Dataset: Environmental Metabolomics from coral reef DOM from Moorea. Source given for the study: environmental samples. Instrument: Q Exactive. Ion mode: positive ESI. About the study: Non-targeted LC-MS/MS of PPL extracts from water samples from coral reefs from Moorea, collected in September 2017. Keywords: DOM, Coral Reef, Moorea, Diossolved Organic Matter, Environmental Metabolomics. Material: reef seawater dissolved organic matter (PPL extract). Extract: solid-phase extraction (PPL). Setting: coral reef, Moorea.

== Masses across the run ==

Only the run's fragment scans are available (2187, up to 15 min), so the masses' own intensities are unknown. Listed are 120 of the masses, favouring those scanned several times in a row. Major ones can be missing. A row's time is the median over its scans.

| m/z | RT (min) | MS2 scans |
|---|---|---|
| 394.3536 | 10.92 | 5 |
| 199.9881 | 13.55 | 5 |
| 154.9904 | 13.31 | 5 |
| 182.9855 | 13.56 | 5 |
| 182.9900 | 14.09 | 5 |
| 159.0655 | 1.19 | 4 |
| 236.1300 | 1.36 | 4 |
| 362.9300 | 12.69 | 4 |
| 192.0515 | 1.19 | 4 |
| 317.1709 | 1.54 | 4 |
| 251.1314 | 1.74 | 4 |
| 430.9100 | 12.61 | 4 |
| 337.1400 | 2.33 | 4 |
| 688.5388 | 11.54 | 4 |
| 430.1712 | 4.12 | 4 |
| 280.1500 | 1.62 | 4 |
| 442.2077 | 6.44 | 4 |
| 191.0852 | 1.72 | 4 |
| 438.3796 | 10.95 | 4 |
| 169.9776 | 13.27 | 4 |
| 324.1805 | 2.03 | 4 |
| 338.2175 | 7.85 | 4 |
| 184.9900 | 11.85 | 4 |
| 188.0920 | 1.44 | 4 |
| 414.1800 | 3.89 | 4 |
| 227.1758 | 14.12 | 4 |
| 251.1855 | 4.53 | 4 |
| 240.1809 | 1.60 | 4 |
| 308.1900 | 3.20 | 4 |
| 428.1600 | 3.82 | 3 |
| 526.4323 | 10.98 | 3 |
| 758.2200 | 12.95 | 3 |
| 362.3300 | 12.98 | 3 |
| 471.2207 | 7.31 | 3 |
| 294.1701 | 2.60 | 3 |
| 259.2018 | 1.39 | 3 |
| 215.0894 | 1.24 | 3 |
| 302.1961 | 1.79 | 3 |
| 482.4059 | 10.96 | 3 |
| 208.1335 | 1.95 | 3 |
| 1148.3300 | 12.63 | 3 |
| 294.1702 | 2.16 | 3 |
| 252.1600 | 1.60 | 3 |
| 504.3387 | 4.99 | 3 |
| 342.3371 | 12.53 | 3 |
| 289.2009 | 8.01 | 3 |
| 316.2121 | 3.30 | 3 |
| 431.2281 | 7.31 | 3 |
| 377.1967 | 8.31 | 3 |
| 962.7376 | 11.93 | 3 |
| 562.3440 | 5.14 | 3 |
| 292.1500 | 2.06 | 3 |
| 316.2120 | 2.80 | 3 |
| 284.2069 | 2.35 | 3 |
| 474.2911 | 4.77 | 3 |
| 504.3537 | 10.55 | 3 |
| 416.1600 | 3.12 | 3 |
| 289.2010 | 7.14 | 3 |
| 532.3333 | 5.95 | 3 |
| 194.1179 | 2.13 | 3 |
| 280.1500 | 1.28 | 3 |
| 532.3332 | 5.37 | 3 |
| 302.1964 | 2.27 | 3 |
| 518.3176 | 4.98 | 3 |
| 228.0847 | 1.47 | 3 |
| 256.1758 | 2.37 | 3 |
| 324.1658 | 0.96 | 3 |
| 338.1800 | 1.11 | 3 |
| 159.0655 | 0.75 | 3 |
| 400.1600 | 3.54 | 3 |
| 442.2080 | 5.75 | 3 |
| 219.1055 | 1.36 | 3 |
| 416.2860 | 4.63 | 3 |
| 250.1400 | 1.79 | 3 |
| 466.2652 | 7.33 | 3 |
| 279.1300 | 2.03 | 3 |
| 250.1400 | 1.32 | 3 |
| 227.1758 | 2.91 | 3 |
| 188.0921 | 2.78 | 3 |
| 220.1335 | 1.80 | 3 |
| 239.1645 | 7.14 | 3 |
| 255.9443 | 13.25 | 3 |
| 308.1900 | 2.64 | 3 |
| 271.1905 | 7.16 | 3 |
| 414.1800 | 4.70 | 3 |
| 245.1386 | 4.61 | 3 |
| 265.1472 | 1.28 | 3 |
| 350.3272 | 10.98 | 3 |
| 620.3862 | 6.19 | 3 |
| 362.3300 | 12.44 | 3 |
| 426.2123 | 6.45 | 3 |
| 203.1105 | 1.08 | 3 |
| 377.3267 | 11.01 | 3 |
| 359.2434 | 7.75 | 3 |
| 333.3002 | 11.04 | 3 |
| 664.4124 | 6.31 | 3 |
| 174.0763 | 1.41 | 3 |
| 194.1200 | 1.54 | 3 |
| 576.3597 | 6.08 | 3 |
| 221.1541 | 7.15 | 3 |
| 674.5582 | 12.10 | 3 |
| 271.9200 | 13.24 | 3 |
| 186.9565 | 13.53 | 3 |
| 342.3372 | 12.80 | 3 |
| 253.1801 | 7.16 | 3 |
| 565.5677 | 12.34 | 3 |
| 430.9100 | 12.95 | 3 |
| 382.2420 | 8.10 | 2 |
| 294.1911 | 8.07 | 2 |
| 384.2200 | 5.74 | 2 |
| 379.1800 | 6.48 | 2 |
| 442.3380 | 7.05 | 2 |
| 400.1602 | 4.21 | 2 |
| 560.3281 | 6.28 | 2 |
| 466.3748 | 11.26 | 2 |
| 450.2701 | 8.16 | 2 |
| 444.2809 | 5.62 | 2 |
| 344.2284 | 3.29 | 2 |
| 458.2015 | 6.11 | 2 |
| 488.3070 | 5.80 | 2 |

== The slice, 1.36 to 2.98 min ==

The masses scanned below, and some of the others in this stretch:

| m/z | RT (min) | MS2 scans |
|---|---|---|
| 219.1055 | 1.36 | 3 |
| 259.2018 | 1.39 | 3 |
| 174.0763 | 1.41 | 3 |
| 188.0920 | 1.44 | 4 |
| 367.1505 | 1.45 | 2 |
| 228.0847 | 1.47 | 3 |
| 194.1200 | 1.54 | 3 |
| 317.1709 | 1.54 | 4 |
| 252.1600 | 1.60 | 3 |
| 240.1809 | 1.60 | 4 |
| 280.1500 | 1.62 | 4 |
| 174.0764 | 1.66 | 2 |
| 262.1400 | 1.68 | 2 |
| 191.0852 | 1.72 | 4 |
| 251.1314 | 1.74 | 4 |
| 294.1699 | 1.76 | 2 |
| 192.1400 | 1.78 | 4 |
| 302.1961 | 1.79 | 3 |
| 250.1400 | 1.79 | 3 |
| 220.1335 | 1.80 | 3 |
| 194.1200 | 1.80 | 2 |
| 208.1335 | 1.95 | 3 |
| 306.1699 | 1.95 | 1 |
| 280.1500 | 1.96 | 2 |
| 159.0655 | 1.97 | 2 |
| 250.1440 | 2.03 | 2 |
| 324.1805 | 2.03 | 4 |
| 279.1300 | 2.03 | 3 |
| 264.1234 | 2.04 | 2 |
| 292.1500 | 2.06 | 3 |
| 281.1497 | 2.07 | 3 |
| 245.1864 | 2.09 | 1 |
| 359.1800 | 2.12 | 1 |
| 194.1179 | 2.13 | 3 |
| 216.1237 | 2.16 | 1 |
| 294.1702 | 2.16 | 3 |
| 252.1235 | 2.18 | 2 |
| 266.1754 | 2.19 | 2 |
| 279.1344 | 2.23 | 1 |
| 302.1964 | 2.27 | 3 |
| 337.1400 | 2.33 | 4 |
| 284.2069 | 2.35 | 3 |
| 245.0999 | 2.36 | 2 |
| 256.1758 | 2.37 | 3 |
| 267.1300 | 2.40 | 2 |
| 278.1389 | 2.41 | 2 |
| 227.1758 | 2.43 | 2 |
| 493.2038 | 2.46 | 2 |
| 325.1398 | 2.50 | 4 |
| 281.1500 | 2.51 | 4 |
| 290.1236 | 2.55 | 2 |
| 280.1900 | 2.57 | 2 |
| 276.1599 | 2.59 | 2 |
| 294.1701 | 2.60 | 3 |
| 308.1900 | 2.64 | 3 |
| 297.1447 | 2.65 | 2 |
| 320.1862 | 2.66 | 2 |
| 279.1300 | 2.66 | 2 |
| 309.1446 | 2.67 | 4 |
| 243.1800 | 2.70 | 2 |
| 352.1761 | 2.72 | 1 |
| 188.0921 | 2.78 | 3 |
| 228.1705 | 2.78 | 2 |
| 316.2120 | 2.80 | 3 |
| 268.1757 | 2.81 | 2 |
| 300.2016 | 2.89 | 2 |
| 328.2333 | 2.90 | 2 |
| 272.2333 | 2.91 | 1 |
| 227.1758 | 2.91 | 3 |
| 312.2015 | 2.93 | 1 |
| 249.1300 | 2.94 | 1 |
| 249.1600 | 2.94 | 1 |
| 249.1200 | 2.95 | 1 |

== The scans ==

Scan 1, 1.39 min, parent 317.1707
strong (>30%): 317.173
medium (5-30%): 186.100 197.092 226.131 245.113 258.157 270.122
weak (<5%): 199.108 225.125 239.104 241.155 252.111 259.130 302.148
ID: Likely formula C14H24N2O6 ([M+H]+, ion C14H25N2O6+). Confidence 0.97.
Peak assignments:
  317.173 C14H25N2O6+ precursor
  302.148 C13H22N2O6+•
  270.122 C12H18N2O5+•
  252.111 C12H16N2O4+•
  245.113 C10H17N2O5+ (C4H8O lost)
  241.155 C12H21N2O3+ (C2H4O3 lost)
  226.131 C11H18N2O3+•
  199.108 C9H15N2O3+ (C5H10O3 lost)
  197.092 C9H13N2O3+ (C5H12O3 lost)

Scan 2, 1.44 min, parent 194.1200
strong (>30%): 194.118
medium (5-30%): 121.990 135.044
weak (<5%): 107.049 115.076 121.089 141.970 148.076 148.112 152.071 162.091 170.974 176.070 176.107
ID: Likely formula C11H15NO2 ([M+H]+, ion C11H16NO2+). Confidence 0.88.
Peak assignments:
  194.118 C11H16NO2+ precursor
  176.107 C11H14NO+ (H2O lost)
  162.091 C10H12NO+ (CH4O lost)
  152.071 C8H10NO2+ (C3H6 lost)
  148.112 C10H14N+ (CH2O2 lost)
  148.076 C9H10NO+ (C2H6O lost)
  135.044 C8H7O2+ (C3H9N lost)
  121.089 C8H11N+•
  115.076 C6H11O2+ (C5H5N lost)
  107.049 C7H7O+ (C4H9NO lost)

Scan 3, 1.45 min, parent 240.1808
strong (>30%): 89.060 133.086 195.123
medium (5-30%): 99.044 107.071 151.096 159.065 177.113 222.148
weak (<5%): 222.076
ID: Likely formula C10H22O5 ([M+NH4]+, ion C10H26NO5+). Confidence 0.92.
Peak assignments:
  195.123 C8H19O5+ (C2H7N lost)
  177.113 C8H17O4+
  151.096 C6H15O4+ (C4H11NO lost)
  107.071 C4H11O3+ (C6H15NO2 lost)
  99.044 C5H7O2+
  89.060 C4H9O2+
Structure candidates for C10H22O5 [M+NH4]+, most likely first:
  0.43 3,6,9,12-Tetraoxatetradecan-1-ol, CCOCCOCCOCCOCCO
  0.57 none of these

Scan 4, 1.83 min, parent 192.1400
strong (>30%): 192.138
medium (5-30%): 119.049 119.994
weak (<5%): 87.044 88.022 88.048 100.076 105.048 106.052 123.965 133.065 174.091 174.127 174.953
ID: Ion formula C12H18NO+; adduct and structure open. Confidence 0.91.
Peak assignments:
  192.138 C12H18NO+ precursor
  174.127 C12H16N+ (H2O lost)
  133.065 C9H9O+ (C3H9N lost)
  119.049 C8H7O+ (C4H11N lost)
  100.076 C5H10NO+ (C7H8 lost)

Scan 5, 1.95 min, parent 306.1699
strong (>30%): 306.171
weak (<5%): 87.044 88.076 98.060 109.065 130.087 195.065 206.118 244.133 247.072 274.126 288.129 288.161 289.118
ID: Ion formula C17H24NO4+; adduct and structure open. Confidence 0.99.
Peak assignments:
  306.171 C17H24NO4+ precursor
  244.133 C15H18NO2+ (C2H6O2 lost)
  206.118 C12H16NO2+ (C5H8O2 lost)
  195.065 C10H11O4+ (C7H13N lost)
  130.087 C6H12NO2+ (C11H12O2 lost)
  109.065 C7H9O+ (C10H15NO3 lost)
  98.060 C5H8NO+
  88.076 C4H10NO+
  87.044 C4H7O2+

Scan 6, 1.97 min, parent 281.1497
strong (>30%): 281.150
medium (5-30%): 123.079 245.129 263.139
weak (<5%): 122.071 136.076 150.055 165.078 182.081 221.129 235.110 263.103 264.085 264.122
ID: Ion formula C14H21N2O4+; adduct and structure open. Confidence 1.00.
Peak assignments:
  281.150 C14H21N2O4+ precursor
  263.139 C14H19N2O3+ (H2O lost)
  245.129 C14H17N2O2+ (2 H2O lost)
  221.129 C12H17N2O2+ (C2H4O2 lost)
  182.081 C9H12NO3+ (C5H9NO lost)
  150.055 C8H8NO2+ (C6H13NO2 lost)
  136.076 C8H10NO+ (C6H11NO3 lost)

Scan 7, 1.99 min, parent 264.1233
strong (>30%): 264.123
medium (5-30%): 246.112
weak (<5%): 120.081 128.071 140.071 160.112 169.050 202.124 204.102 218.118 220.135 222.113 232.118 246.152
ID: Ion formula C14H18NO4+; adduct and structure open. Confidence 1.00.
Peak assignments:
  264.123 C14H18NO4+ precursor
  246.112 C14H16NO3+ (H2O lost)
  222.113 C12H16NO3+ (C2H2O lost)
  218.118 C13H16NO2+ (CH2O2 lost)
  204.102 C12H14NO2+ (C2H4O2 lost)
  202.124 C13H16NO+ (CH2O3 lost)
  169.050 C8H9O4+ (C6H9N lost)
  160.112 C11H14N+ (C3H4O4 lost)
  140.071 C7H10NO2+ (C7H8O2 lost)
  128.071 C6H10NO2+ (C8H8O2 lost)
  120.081 C8H10N+ (C6H8O4 lost)

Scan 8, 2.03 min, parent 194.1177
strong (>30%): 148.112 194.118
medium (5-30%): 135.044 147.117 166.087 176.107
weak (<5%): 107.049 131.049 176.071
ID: Ion formula C11H16NO2+; adduct and structure open. Confidence 1.00.
Peak assignments:
  194.118 C11H16NO2+ precursor
  176.107 C11H14NO+ (H2O lost)
  166.087 C9H12NO2+ (C2H4 lost)
  148.112 C10H14N+ (CH2O2 lost)
  135.044 C8H7O2+ (C3H9N lost)
  131.049 C9H7O+
  107.049 C7H7O+ (C4H9NO lost)

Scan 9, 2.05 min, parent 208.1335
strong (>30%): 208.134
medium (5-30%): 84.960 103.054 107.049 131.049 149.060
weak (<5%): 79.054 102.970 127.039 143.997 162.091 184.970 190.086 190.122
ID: Ion formula C12H18NO2+; adduct and structure open. Confidence 1.00.
Peak assignments:
  208.134 C12H18NO2+ precursor
  190.122 C12H16NO+ (H2O lost)
  162.091 C10H12NO+ (C2H6O lost)
  149.060 C9H9O2+ (C3H9N lost)
  131.049 C9H7O+
  107.049 C7H7O+ (C5H11NO lost)
  103.054 C8H7+ (C4H11NO2 lost)
  79.054 C6H7+ (C6H11NO2 lost)

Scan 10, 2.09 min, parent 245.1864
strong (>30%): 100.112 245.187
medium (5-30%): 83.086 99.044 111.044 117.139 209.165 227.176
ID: Likely formula C12H24N2O3 ([M+H]+, ion C12H25N2O3+). Confidence 0.97.
Peak assignments:
  245.187 C12H25N2O3+ precursor
  227.176 C12H23N2O2+ (H2O lost)
  209.165 C12H21N2O+ (2 H2O lost)
  117.139 C6H17N2+ (C6H8O3 lost)
  111.044 C6H7O2+
  100.112 C6H14N+ (C6H11NO3 lost)
  99.044 C5H7O2+ (C7H18N2O lost)
  83.086 C6H11+ (C6H14N2O3 lost)
Structure candidates for C12H24N2O3 [M+H]+, most likely first:
  0.22 6-(6-aminohexylamino)-6-oxohexanoic acid, NCCCCCCNC(=O)CCCCC(=O)O (in silico)
  0.78 none of these

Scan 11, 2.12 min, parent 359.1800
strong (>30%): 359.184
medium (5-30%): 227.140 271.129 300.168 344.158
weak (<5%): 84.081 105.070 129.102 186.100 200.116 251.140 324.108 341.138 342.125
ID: Fragments with one fitting formula: 129.102 C6H13N2O+, 105.070 C8H9+, 84.081 C5H10N+.

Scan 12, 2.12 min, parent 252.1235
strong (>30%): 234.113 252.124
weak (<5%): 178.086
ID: Likely formula C13H17NO4 ([M+H]+, ion C13H18NO4+). Confidence 0.93.
Peak assignments:
  252.124 C13H18NO4+ precursor
  234.113 C13H16NO3+ (H2O lost)
  178.086 C10H12NO2+ (C3H6O2 lost)

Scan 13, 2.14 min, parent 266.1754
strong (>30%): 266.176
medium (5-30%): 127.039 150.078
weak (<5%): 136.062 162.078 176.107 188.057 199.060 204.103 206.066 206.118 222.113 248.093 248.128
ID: Ion formula C15H24NO3+; adduct and structure open. This scan alone may not settle the call.

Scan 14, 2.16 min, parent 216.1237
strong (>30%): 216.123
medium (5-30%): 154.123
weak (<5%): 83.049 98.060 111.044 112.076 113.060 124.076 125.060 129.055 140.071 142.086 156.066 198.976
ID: Likely formula C10H17NO4 ([M+H]+, ion C10H18NO4+). Confidence 0.83.
Peak assignments:
  216.123 C10H18NO4+ precursor
  156.066 C7H10NO3+ (C3H8O lost)
  154.123 C9H16NO+ (CH2O3 lost)
  142.086 C7H12NO2+ (C3H6O2 lost)
  140.071 C7H10NO2+ (C3H8O2 lost)
  129.055 C6H9O3+ (C4H9NO lost)
  125.060 C7H9O2+ (C3H9NO2 lost)
  124.076 C7H10NO+ (C3H8O3 lost)
  113.060 C6H9O2+ (C4H9NO2 lost)
  112.076 C6H10NO+ (C4H8O3 lost)
  111.044 C6H7O2+ (C4H11NO2 lost)
  98.060 C5H8NO+ (C5H10O3 lost)
  83.049 C5H7O+ (C5H11NO3 lost)

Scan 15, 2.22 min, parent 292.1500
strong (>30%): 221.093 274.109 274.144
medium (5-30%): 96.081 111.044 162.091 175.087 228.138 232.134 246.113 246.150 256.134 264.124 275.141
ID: Likely calcium adduct ion: CaC11H28N2O2S+. Confidence 0.52.

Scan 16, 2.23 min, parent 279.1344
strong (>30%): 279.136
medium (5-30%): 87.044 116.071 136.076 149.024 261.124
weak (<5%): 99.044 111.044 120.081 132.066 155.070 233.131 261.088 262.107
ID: Ion formula C14H19N2O4+; adduct and structure open. This scan alone may not settle the call. Confidence 0.98.
Peak assignments:
  279.136 C14H19N2O4+ precursor
  262.107 C14H16NO4+ (NH3 lost)
  261.124 C14H17N2O3+ (H2O lost)
  155.070 C8H11O3+ (C6H8N2O lost)
  149.024 C8H5O3+ (C6H14N2O lost)
  136.076 C8H10NO+ (C6H9NO3 lost)
  132.066 C5H10NO3+ (C9H9NO lost)
  120.081 C8H10N+ (C6H9NO4 lost)
  116.071 C5H10NO2+ (C9H9NO2 lost)
  111.044 C6H7O2+ (C8H12N2O2 lost)
  99.044 C5H7O2+ (C9H12N2O2 lost)
  87.044 C4H7O2+ (C10H12N2O2 lost)

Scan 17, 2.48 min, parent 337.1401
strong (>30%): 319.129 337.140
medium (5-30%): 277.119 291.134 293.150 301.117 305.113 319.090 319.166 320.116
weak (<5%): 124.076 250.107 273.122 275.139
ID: Ion formula C16H21N2O6+; adduct and structure open. Confidence 0.99.
Peak assignments:
  337.140 C16H21N2O6+ precursor
  319.129 C16H19N2O5+ (H2O lost)
  305.113 C15H17N2O5+ (CH4O lost)
  293.150 C15H21N2O4+ (CO2 lost)
  291.134 C15H19N2O4+ (CH2O2 lost)
  277.119 C14H17N2O4+ (C2H4O2 lost)
  275.139 C15H19N2O3+ (CH2O3 lost)
  273.122 C12H19NO6+•
  250.107 C13H16NO4+ (C3H5NO2 lost)
  124.076 C7H10NO+

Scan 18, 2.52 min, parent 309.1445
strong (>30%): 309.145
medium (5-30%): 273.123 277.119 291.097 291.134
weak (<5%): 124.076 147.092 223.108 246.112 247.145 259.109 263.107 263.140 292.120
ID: Ion formula C15H21N2O5+; adduct and structure open. Confidence 0.99.
Peak assignments:
  309.145 C15H21N2O5+ precursor
  291.134 C15H19N2O4+ (H2O lost)
  277.119 C14H17N2O4+ (CH4O lost)
  273.123 C15H17N2O3+ (2 H2O lost)
  263.140 C14H19N2O3+ (CH2O2 lost)
  259.109 C14H15N2O3+
  247.145 C14H19N2O2+ (CH2O3 lost)
  246.112 C14H16NO3+ (CH5NO2 lost)
  223.108 C11H15N2O3+ (C4H6O2 lost)
  147.092 C9H11N2+ (C6H10O5 lost)
  124.076 C7H10NO+ (C8H11NO4 lost)

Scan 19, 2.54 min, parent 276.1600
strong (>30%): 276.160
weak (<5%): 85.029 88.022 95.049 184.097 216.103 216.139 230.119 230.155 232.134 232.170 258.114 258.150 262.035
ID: Ion formula C16H22NO3+; adduct and structure open. Confidence 0.99.
Peak assignments:
  276.160 C16H22NO3+ precursor
  258.150 C16H20NO2+ (H2O lost)
  232.170 C15H22NO+ (CO2 lost)
  232.134 C14H18NO2+ (C2H4O lost)
  230.155 C15H20NO+ (CH2O2 lost)
  230.119 C14H16NO2+ (C2H6O lost)
  216.139 C14H18NO+ (C2H4O2 lost)
  216.103 C13H14NO2+ (C3H8O lost)
  184.097 C9H14NO3+ (C7H8 lost)
  95.049 C6H7O+ (C10H15NO2 lost)
  85.029 C4H5O2+ (C12H17NO lost)
Structure candidates for C16H21NO3 [M+H]+, most likely first:
  0.11 Annotine, CC12CC34C5CCCN3CC=CC4(O)C1CC5OC2=O
  0.08 O=C1CC2=C(CCCN3CCC4=CCC(O)CC423)CO1
  0.05 Annotinine, CC1CC23C4CCCN2CC2OC2C13C1CC4OC1=O
  0.76 none of these

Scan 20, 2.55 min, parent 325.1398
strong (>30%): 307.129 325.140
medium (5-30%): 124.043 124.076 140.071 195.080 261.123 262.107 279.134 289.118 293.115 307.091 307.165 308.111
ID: Ion formula C15H21N2O6+; adduct and structure open. Confidence 0.99.
Peak assignments:
  325.140 C15H21N2O6+ precursor
  307.129 C15H19N2O5+ (H2O lost)
  289.118 C15H17N2O4+ (2 H2O lost)
  279.134 C14H19N2O4+ (CH2O2 lost)
  262.107 C14H16NO4+ (CH5NO2 lost)
  261.123 C14H17N2O3+ (CH2O2 + H2O lost)
  195.080 C14H11O+
  140.071 C7H10NO2+ (C8H11NO4 lost)
  124.076 C7H10NO+

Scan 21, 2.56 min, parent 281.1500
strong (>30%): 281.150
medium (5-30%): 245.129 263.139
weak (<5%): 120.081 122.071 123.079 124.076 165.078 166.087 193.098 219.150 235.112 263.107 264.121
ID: Ion formula C14H21N2O4+; adduct and structure open. Confidence 0.94.
Peak assignments:
  281.150 C14H21N2O4+ precursor
  263.139 C14H19N2O3+ (H2O lost)
  245.129 C14H17N2O2+ (2 H2O lost)
  219.150 C13H19N2O+ (CH2O3 lost)
  193.098 C10H13N2O2+ (C4H8O2 lost)
  166.087 C9H12NO2+ (C5H9NO2 lost)
  165.078 C9H11NO2+•
  124.076 C7H10NO+ (C7H11NO3 lost)
  120.081 C8H10N+ (C6H11NO4 lost)
Structure candidates for C14H20N2O4 [M+H]+, most likely first:
  0.10 NCCCC(NC(Cc1ccccc1)C(=O)O)C(=O)O
  0.90 none of these

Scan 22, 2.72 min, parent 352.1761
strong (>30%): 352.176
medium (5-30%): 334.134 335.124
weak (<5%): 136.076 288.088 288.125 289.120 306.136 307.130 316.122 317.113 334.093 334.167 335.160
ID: Fragments with one fitting formula: 136.076 C8H10NO+.

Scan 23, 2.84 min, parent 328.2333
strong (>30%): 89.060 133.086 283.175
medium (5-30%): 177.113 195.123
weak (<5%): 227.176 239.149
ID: Tentatively CCOCCOCCOCCOCCOCCOCCO (C14H30O7, [M+NH4]+). Confidence 0.63. Class: Organooxygen compounds.
Peak assignments:
  283.175 C12H27O7+ (C2H7N lost)
  239.149 C10H23O6+ (C4H11NO lost)
  195.123 C8H19O5+ (C6H15NO2 lost)
  177.113 C8H17O4+
  133.086 C6H13O3+
  89.060 C4H9O2+
Structure candidates for C14H30O7 [M+NH4]+, most likely first:
  0.63 CCOCCOCCOCCOCCOCCOCCO
  0.37 none of these

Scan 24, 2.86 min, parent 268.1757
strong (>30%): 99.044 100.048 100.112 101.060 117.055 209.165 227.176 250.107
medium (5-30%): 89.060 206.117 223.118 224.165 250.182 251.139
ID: Best ion formula, uncertain: C11H26NO6+. This scan alone may not settle the call.

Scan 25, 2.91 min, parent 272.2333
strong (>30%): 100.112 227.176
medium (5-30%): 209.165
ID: Neutral losses: C2H7N to 227.176. Candidate ion formulas, none certain: C14H30N3O2+, score 0.85. If right, neutral C14H29N3O2, [M+H]+. If C14H30N3O2+: assigned ions: 227.176 C12H23N2O2+, 209.165 C12H21N2O+, 100.112 C6H14N+.

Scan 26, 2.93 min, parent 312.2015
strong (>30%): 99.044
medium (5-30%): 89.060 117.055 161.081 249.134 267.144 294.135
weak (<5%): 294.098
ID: Likely formula C13H26O7 ([M+NH4]+, ion C13H30NO7+). This scan alone may not settle the call. Confidence 0.81.
Peak assignments:
  267.144 C11H23O7+ (C2H7N lost)
  249.134 C11H21O6+
  161.081 C7H13O4+
  117.055 C5H9O3+
  99.044 C5H7O2+
  89.060 C4H9O2+
Structure candidates for C13H26O7 [M+NH4]+, most likely first:
  0.28 CCOC(=O)CCOCCOCCOCCOCCO
  0.20 CCOCCOCCOCCOCCOCCC(=O)O
  0.52 none of these

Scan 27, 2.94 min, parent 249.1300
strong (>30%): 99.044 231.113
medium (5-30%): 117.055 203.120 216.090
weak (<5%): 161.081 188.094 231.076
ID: Unknown.

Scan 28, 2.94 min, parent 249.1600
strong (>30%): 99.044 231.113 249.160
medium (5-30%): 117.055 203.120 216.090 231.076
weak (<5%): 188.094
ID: Best ion formula, uncertain: C14H21N2O2+. This ion alone may not settle the call.

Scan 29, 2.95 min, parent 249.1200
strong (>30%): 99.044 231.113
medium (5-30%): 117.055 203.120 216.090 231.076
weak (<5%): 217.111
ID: Fragments with one fitting formula: 117.055 C5H9O3+, 99.044 C5H7O2+.

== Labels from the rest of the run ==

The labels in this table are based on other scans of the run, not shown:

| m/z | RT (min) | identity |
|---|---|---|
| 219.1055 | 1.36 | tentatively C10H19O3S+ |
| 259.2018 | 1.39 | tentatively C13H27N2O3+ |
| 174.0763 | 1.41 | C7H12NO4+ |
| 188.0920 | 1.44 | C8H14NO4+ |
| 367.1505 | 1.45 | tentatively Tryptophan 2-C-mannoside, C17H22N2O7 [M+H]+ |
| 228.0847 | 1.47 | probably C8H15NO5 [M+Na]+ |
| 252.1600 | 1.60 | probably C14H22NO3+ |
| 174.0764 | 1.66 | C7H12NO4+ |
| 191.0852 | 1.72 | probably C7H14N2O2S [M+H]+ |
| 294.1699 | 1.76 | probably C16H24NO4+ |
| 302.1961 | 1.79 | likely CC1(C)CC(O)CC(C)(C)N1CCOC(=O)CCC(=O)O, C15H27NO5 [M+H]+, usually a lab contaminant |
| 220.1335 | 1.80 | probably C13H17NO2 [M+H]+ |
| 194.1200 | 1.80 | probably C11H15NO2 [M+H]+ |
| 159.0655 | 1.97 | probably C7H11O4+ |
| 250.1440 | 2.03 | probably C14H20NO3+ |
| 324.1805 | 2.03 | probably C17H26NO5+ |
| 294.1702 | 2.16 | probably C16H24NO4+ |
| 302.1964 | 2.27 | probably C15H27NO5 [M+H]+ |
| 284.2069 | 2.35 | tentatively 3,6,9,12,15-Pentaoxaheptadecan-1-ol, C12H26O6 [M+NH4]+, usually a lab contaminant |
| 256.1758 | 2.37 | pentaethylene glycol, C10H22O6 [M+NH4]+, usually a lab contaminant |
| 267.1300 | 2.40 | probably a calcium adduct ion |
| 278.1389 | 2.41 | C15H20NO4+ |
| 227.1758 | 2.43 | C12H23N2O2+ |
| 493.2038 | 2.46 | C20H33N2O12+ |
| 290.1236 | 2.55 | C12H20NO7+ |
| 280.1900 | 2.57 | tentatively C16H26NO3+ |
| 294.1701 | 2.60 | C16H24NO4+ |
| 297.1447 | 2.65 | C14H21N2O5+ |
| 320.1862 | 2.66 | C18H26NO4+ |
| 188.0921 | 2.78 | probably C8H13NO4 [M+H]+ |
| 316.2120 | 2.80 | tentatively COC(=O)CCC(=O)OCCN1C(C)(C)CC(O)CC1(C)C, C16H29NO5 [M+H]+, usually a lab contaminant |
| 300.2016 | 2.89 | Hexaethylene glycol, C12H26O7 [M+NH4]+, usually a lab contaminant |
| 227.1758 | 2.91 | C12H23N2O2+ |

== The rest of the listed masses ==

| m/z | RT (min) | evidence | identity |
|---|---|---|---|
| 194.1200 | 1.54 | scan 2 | probably C11H15NO2 [M+H]+ |
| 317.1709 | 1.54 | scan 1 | probably C14H24N2O6 [M+H]+ |
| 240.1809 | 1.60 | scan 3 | probably C10H22O5 [M+NH4]+ |
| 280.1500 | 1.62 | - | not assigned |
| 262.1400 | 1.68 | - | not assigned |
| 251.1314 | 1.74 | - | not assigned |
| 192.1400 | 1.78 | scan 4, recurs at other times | C12H18NO+ (perhaps background, or a peak's tail) |
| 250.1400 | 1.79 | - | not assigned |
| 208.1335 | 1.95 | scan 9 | C12H18NO2+ |
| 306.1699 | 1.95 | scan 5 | C17H24NO4+ |
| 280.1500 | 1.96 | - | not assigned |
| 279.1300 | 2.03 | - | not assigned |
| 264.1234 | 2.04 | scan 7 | C14H18NO4+ |
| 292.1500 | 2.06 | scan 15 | probably a calcium adduct ion |
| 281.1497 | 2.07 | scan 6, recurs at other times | C14H21N2O4+ (perhaps background, or a peak's tail) |
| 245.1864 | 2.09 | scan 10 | probably C12H24N2O3 [M+H]+ |
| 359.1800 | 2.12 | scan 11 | not assigned |
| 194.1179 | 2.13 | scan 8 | C11H16NO2+ |
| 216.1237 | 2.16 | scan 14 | probably C10H17NO4 [M+H]+ |
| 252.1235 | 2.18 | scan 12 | probably C13H17NO4 [M+H]+ |
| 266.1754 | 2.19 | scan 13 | probably C15H24NO3+ |
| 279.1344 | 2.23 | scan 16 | probably C14H19N2O4+ |
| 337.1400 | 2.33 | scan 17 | C16H21N2O6+ |
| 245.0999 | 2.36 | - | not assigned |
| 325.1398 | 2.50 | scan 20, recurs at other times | C15H21N2O6+ (perhaps background, or a peak's tail) |
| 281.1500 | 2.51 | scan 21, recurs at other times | C14H21N2O4+ (perhaps background, or a peak's tail) |
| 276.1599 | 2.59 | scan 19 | C16H22NO3+ |
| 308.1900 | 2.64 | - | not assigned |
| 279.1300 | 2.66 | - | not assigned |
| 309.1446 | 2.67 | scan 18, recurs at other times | C15H21N2O5+ (perhaps background, or a peak's tail) |
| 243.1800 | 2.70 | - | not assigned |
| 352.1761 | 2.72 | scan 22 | not assigned |
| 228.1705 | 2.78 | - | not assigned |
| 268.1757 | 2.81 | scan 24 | tentatively C11H26NO6+, in a PEG-type series, so probably a contaminant |
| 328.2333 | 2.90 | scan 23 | tentatively CCOCCOCCOCCOCCOCCOCCO, C14H30O7 [M+NH4]+, usually a lab contaminant |
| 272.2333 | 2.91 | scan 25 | not assigned |
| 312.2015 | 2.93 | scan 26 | probably C13H26O7 [M+NH4]+, in a PEG-type series, so probably a contaminant |
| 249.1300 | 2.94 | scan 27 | not assigned |
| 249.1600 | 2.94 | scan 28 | tentatively C14H21N2O2+ |
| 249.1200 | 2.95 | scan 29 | not assigned |